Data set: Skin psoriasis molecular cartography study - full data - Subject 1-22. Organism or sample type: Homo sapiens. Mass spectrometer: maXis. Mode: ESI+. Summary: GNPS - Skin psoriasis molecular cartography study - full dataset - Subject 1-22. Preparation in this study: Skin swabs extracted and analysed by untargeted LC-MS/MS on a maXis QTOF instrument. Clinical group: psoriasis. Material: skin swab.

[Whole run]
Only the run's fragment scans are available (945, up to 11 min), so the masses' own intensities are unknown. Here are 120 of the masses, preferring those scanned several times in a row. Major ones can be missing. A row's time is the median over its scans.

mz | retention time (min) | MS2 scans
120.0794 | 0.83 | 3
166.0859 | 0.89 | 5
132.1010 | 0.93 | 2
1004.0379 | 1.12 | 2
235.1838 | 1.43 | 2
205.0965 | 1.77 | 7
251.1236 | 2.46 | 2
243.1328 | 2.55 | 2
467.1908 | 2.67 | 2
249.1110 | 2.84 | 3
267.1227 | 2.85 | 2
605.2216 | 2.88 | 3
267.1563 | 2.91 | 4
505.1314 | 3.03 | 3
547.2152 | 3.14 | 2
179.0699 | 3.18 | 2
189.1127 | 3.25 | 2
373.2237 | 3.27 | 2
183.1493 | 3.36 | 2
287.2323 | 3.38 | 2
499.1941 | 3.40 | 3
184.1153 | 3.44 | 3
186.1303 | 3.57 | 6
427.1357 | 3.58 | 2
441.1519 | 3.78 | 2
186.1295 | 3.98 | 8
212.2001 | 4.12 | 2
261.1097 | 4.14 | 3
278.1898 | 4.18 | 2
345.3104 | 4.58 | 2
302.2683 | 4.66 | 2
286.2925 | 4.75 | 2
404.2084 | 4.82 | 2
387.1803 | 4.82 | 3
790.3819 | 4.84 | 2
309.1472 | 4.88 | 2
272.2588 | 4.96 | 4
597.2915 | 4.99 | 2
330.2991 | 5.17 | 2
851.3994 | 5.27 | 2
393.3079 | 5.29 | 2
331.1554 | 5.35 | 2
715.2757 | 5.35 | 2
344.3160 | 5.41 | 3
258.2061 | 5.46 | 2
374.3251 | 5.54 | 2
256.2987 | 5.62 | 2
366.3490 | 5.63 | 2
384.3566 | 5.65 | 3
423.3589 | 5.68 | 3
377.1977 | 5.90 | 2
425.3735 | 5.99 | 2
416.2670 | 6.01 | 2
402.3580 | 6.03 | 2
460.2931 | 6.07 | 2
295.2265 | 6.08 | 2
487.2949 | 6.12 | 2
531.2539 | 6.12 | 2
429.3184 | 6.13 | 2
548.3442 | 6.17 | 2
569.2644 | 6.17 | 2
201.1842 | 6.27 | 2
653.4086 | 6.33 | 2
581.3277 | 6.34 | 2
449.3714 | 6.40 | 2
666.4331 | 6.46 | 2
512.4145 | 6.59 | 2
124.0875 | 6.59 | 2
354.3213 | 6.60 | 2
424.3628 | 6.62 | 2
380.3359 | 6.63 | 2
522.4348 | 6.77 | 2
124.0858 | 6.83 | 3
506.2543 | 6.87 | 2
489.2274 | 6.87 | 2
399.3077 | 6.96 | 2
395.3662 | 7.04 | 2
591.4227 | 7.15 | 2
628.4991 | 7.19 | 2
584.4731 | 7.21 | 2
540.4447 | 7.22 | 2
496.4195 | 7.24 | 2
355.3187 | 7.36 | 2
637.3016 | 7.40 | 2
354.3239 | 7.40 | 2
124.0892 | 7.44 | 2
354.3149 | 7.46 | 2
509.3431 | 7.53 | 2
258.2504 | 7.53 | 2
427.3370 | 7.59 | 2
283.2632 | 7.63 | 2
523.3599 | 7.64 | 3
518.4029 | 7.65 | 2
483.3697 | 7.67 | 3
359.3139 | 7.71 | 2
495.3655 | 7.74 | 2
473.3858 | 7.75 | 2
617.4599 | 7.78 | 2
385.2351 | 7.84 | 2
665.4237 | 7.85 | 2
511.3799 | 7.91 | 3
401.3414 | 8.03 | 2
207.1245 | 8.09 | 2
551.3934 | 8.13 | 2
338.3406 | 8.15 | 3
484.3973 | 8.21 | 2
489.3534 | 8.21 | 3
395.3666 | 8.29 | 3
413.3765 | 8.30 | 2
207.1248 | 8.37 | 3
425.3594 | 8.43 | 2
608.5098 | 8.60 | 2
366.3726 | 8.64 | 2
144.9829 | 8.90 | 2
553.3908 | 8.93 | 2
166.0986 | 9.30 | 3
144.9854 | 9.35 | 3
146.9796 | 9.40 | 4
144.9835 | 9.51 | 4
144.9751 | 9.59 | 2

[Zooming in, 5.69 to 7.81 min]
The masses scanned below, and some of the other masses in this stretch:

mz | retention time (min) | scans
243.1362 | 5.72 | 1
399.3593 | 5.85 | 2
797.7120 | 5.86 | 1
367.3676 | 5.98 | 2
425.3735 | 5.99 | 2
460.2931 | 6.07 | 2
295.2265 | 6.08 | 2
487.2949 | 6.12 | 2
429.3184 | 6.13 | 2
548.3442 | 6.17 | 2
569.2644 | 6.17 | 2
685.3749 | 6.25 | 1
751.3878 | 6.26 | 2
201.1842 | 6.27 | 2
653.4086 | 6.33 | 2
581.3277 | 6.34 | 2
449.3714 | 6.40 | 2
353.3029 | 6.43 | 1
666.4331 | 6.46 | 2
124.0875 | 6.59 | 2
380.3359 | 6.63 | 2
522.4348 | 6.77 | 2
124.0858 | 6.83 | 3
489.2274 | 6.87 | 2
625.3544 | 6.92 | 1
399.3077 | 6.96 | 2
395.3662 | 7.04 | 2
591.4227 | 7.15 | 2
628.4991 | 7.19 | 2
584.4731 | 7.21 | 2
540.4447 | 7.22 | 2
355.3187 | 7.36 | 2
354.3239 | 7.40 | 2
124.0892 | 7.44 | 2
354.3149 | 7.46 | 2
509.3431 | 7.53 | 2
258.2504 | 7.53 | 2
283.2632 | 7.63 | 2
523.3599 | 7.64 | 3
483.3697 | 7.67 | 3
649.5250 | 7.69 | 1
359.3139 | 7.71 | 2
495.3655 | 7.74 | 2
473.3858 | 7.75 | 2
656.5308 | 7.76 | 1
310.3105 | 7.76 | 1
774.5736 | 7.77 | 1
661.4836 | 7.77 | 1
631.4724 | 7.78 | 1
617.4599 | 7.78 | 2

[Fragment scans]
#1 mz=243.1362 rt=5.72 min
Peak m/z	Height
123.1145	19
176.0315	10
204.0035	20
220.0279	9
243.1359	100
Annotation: Best ion formula, uncertain: C14H20NaO2+.

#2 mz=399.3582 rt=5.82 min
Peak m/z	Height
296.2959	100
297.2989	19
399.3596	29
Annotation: [M+H]+ of C23H46N2O3; probably pendecamaine, CCCCCCCCCCCCCCCC(=O)NCCC[N+](C)(C)CC(=O)[O-] or a near isomer. Likely class: Carboxylic acids and derivatives.
Peaks: 399.3596 = C23H47N2O3+ (precursor); 296.2959 = C19H38NO+ (loss of C4H9NO2)

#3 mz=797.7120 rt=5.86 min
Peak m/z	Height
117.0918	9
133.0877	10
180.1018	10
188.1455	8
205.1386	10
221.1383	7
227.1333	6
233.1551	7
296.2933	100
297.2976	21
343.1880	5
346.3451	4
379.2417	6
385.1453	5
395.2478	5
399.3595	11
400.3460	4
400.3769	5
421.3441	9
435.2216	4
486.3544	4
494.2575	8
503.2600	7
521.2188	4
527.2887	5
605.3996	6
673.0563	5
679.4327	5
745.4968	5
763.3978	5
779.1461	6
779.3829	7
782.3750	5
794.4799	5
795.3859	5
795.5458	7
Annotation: Comes out with scan 2, and together they fit one molecule, C23H46N2O3, as [M+H]+ there and [2M+H]+ here. [2M+H]+ of C23H46N2O3; a weak lead is pendecamaine, CCCCCCCCCCCCCCCC(=O)NCCC[N+](C)(C)CC(=O)[O-] or something close to it. This ion alone may not settle the call.
Peaks: 486.3544 = C25H48N3O6+; 400.3769 = C24H50NO3+; 296.2933 = C19H38NO+; 233.1551 = C15H21O2+; 227.1333 = C6H19N4O5+; 180.1018 = C10H14NO2+; 117.0918 = C6H13O2+

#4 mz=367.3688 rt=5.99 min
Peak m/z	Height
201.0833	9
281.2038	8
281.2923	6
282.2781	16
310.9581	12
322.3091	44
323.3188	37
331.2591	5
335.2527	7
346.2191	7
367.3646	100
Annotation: Mass differences fit C2H7N to 322.3091. Ranked ion formulas (unconfirmed): C23H47N2O+ 0.49.

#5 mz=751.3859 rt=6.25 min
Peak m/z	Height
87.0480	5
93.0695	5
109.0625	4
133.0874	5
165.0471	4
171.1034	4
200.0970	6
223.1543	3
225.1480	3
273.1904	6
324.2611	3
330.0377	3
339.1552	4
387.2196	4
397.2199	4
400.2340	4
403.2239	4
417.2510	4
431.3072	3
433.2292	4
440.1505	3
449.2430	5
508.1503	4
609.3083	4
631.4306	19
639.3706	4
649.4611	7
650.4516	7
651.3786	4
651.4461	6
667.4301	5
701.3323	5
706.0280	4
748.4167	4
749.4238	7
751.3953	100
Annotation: Small ions: 93.0695 C7H9+.

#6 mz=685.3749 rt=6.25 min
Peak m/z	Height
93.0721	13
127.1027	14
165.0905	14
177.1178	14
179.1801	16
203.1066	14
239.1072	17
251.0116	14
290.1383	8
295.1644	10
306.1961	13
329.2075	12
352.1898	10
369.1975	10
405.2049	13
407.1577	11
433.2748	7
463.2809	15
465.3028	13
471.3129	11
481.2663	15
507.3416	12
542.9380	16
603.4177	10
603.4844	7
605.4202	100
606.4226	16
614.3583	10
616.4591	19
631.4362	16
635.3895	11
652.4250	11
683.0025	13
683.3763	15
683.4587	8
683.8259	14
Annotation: Best ion formula, uncertain: C30H62NaO13S+. This scan alone may not settle the call.

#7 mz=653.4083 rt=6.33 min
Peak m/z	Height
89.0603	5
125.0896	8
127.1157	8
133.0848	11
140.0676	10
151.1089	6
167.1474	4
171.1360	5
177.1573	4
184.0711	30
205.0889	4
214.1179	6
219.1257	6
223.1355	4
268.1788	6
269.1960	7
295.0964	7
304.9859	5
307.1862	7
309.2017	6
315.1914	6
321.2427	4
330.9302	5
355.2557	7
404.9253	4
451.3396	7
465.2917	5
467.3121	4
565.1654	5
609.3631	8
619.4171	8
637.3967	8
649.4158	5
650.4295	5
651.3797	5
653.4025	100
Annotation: Mass differences fit H2S to 619.4171. Small ions: 89.0603 C4H9O2+.

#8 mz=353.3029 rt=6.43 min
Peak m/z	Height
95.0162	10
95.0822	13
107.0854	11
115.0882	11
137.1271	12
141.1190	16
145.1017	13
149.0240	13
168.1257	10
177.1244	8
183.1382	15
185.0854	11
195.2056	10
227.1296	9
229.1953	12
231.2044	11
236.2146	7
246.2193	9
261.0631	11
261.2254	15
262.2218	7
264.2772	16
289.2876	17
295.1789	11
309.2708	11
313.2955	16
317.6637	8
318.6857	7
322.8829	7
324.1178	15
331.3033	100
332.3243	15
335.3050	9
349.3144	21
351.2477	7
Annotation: Mass differences fit CH2O2 + H2O to 289.2876. Small ions: 145.1017 C11H13+, 107.0854 C8H11+.

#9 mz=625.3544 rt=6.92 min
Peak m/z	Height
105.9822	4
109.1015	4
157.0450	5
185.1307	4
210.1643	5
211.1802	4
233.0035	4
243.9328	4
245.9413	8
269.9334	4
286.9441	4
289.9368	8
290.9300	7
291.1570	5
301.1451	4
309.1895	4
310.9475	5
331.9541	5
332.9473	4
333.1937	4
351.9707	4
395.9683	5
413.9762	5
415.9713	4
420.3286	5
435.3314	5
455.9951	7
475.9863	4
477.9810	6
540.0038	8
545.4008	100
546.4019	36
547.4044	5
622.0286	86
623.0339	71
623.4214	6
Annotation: Best ion formula, uncertain: C40H49O6+. This spectrum alone may not be enough to confirm it. Some main peaks are unassigned, so the spectrum may be mixed.

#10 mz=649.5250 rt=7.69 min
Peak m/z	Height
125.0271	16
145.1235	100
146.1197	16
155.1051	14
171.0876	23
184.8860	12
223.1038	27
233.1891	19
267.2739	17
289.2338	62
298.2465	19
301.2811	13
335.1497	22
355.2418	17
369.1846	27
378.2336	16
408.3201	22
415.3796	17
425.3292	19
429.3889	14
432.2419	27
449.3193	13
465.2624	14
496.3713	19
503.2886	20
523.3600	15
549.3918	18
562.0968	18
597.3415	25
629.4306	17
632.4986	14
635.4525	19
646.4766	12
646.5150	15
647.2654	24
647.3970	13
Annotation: Best ion formula, uncertain: C36H73O9+. This ion alone may not settle the call. Some main peaks are unassigned, so the spectrum may be mixed.

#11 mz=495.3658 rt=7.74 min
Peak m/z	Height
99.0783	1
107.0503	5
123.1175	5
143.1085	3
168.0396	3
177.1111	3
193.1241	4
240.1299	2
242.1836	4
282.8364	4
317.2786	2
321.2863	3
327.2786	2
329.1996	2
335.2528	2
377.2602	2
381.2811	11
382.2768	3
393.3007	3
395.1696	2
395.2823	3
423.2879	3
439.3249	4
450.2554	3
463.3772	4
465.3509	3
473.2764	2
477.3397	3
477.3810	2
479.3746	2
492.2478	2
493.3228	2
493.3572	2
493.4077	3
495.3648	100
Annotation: The ion is C27H52NaO6+. This ion alone may not settle the call.

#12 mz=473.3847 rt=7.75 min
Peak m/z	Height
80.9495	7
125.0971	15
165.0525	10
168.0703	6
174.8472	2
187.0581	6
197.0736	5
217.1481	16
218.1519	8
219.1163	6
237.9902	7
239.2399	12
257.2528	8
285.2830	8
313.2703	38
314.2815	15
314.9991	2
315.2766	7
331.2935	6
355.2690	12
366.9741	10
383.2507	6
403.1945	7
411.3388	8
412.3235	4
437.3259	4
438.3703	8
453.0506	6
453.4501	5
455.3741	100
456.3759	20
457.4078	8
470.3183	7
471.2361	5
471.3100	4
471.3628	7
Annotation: Best ion formula, uncertain: C27H53O6+.
Peaks: 455.3741 = C27H51O5+ (loss of H2O); 125.0971 = C8H13O+

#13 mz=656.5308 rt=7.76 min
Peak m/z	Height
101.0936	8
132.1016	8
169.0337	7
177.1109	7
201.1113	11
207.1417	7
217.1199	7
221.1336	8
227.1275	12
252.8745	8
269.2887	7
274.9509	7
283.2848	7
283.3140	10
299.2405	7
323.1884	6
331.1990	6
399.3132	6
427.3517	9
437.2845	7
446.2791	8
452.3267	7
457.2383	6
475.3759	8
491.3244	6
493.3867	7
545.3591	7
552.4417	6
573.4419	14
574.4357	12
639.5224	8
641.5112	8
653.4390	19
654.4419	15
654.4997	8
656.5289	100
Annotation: Best ion formula, uncertain: C34H74NO10+. This scan alone may not settle the call.

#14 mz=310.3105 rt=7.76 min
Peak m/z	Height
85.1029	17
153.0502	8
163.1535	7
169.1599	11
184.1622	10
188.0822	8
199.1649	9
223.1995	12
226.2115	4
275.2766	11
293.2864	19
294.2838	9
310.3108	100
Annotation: Best ion formula, uncertain: C20H40NO+.

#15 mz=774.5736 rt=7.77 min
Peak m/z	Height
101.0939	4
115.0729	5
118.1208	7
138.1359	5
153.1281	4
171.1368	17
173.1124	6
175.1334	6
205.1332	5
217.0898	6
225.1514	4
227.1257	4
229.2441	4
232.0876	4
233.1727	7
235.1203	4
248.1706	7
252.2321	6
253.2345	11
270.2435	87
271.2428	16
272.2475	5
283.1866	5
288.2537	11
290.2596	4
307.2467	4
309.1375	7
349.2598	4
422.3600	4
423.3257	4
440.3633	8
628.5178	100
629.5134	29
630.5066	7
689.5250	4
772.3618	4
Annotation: Likely formula C42H79NO11 ([M+H]+, ion C42H80NO11+). Likely class: Fatty Acyls.
Ranked candidates for C42H79NO11 [M+H]+: Rhizoleucinoside, CCCCCCCC(CC(=O)NC(CO)CC(C)C)OC(=O)CC(CCCCCCC)OC(=O)CC(CCCCCCC)OC1OC(C)C(O)C(O)C1O 38%; not listed 62%
Peaks: 630.5066 = C39H68NO5+; 629.5134 = C40H69O5+; 628.5178 = C36H70NO7+ (loss of C6H10O4); 423.3257 = C29H43O2+; 349.2598 = C18H37O6+; 288.2537 = C16H34NO3+; 271.2428 = C20H31+; 270.2435 = C16H32NO2+; 252.2321 = C16H30NO+; 175.1334 = C9H19O3+; 171.1368 = C10H19O2+; 153.1281 = C10H17O+

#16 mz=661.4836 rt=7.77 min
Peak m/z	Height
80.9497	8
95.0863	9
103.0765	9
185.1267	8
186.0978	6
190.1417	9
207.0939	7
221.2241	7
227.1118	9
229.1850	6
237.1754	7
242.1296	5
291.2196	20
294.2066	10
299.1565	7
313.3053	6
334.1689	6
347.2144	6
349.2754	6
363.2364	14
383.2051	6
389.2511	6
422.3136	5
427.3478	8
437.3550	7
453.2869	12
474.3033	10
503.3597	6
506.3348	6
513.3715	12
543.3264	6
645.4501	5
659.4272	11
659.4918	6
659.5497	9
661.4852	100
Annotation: Best ion formula, uncertain: C34H70NaO10+. This ion alone may not settle the call.

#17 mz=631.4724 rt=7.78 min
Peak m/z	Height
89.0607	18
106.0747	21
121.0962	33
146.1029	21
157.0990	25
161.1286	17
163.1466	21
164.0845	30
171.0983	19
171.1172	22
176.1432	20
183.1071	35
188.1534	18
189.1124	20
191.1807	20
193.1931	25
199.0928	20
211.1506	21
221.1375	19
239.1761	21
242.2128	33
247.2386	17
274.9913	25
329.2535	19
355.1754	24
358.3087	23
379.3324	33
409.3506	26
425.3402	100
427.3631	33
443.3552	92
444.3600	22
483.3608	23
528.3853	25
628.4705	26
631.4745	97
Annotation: Small ions: 171.1172 C13H15+, 121.0962 C4H13N2O2+, 89.0607 C4H9O2+.

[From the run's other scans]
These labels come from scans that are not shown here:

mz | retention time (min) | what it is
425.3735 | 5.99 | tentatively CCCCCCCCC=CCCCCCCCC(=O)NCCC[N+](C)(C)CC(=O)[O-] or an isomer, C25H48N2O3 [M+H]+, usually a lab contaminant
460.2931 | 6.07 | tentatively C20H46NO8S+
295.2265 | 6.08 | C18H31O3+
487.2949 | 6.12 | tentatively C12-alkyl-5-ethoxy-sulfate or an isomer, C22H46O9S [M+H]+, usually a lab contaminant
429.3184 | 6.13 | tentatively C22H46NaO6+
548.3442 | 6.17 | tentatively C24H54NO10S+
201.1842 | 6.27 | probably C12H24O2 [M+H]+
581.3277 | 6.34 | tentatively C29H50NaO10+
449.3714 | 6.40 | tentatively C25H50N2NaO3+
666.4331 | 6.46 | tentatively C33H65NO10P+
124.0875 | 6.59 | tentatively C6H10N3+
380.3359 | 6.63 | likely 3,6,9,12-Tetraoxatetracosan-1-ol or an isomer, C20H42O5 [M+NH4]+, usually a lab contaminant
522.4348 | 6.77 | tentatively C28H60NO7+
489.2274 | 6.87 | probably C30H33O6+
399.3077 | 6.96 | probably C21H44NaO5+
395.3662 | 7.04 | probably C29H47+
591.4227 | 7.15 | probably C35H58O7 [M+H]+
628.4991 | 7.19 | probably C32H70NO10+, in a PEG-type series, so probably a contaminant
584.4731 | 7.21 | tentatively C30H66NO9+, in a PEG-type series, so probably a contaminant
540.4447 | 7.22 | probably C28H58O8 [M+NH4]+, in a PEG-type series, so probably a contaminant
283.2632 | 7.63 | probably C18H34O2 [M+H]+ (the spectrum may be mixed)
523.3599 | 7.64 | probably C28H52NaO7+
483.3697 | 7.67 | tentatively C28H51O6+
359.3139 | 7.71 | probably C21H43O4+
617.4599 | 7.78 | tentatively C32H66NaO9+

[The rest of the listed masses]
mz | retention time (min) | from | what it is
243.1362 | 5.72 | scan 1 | tentatively C14H20NaO2+
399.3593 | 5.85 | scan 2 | likely pendecamaine or an isomer, C23H46N2O3 [M+H]+, usually a lab contaminant
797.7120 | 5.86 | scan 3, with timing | probably [2M+H]+ of the molecule that gives 399.3593 (likely pendecamaine or an isomer), usually a lab contaminant
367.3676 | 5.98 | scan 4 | unassigned
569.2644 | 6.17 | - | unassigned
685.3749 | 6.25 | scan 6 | tentatively C30H62NaO13S+
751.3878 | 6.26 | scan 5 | unassigned
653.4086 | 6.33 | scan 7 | unassigned
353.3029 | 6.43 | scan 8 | unassigned
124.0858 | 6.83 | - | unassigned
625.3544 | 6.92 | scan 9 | tentatively C40H49O6+ (the spectrum may be mixed)
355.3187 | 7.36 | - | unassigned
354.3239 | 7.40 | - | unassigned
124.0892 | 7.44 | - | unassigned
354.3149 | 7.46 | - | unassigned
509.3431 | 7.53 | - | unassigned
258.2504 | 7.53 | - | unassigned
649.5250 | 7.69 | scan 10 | tentatively C36H73O9+ (the spectrum may be mixed)
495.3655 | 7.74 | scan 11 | probably C27H52NaO6+
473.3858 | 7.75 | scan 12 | tentatively C27H53O6+
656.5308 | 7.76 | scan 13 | tentatively C34H74NO10+
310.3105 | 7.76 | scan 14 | tentatively C20H40NO+
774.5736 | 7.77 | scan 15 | probably C42H79NO11 [M+H]+
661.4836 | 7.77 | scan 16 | tentatively C34H70NaO10+
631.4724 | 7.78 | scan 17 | unassigned

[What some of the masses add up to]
- At 5.85 min, 2 masses probably come from one molecule, likely pendecamaine or an isomer (C23H46N2O3), usually a lab contaminant: 399.3593 [M+H]+ and 797.7120 [2M+H]+.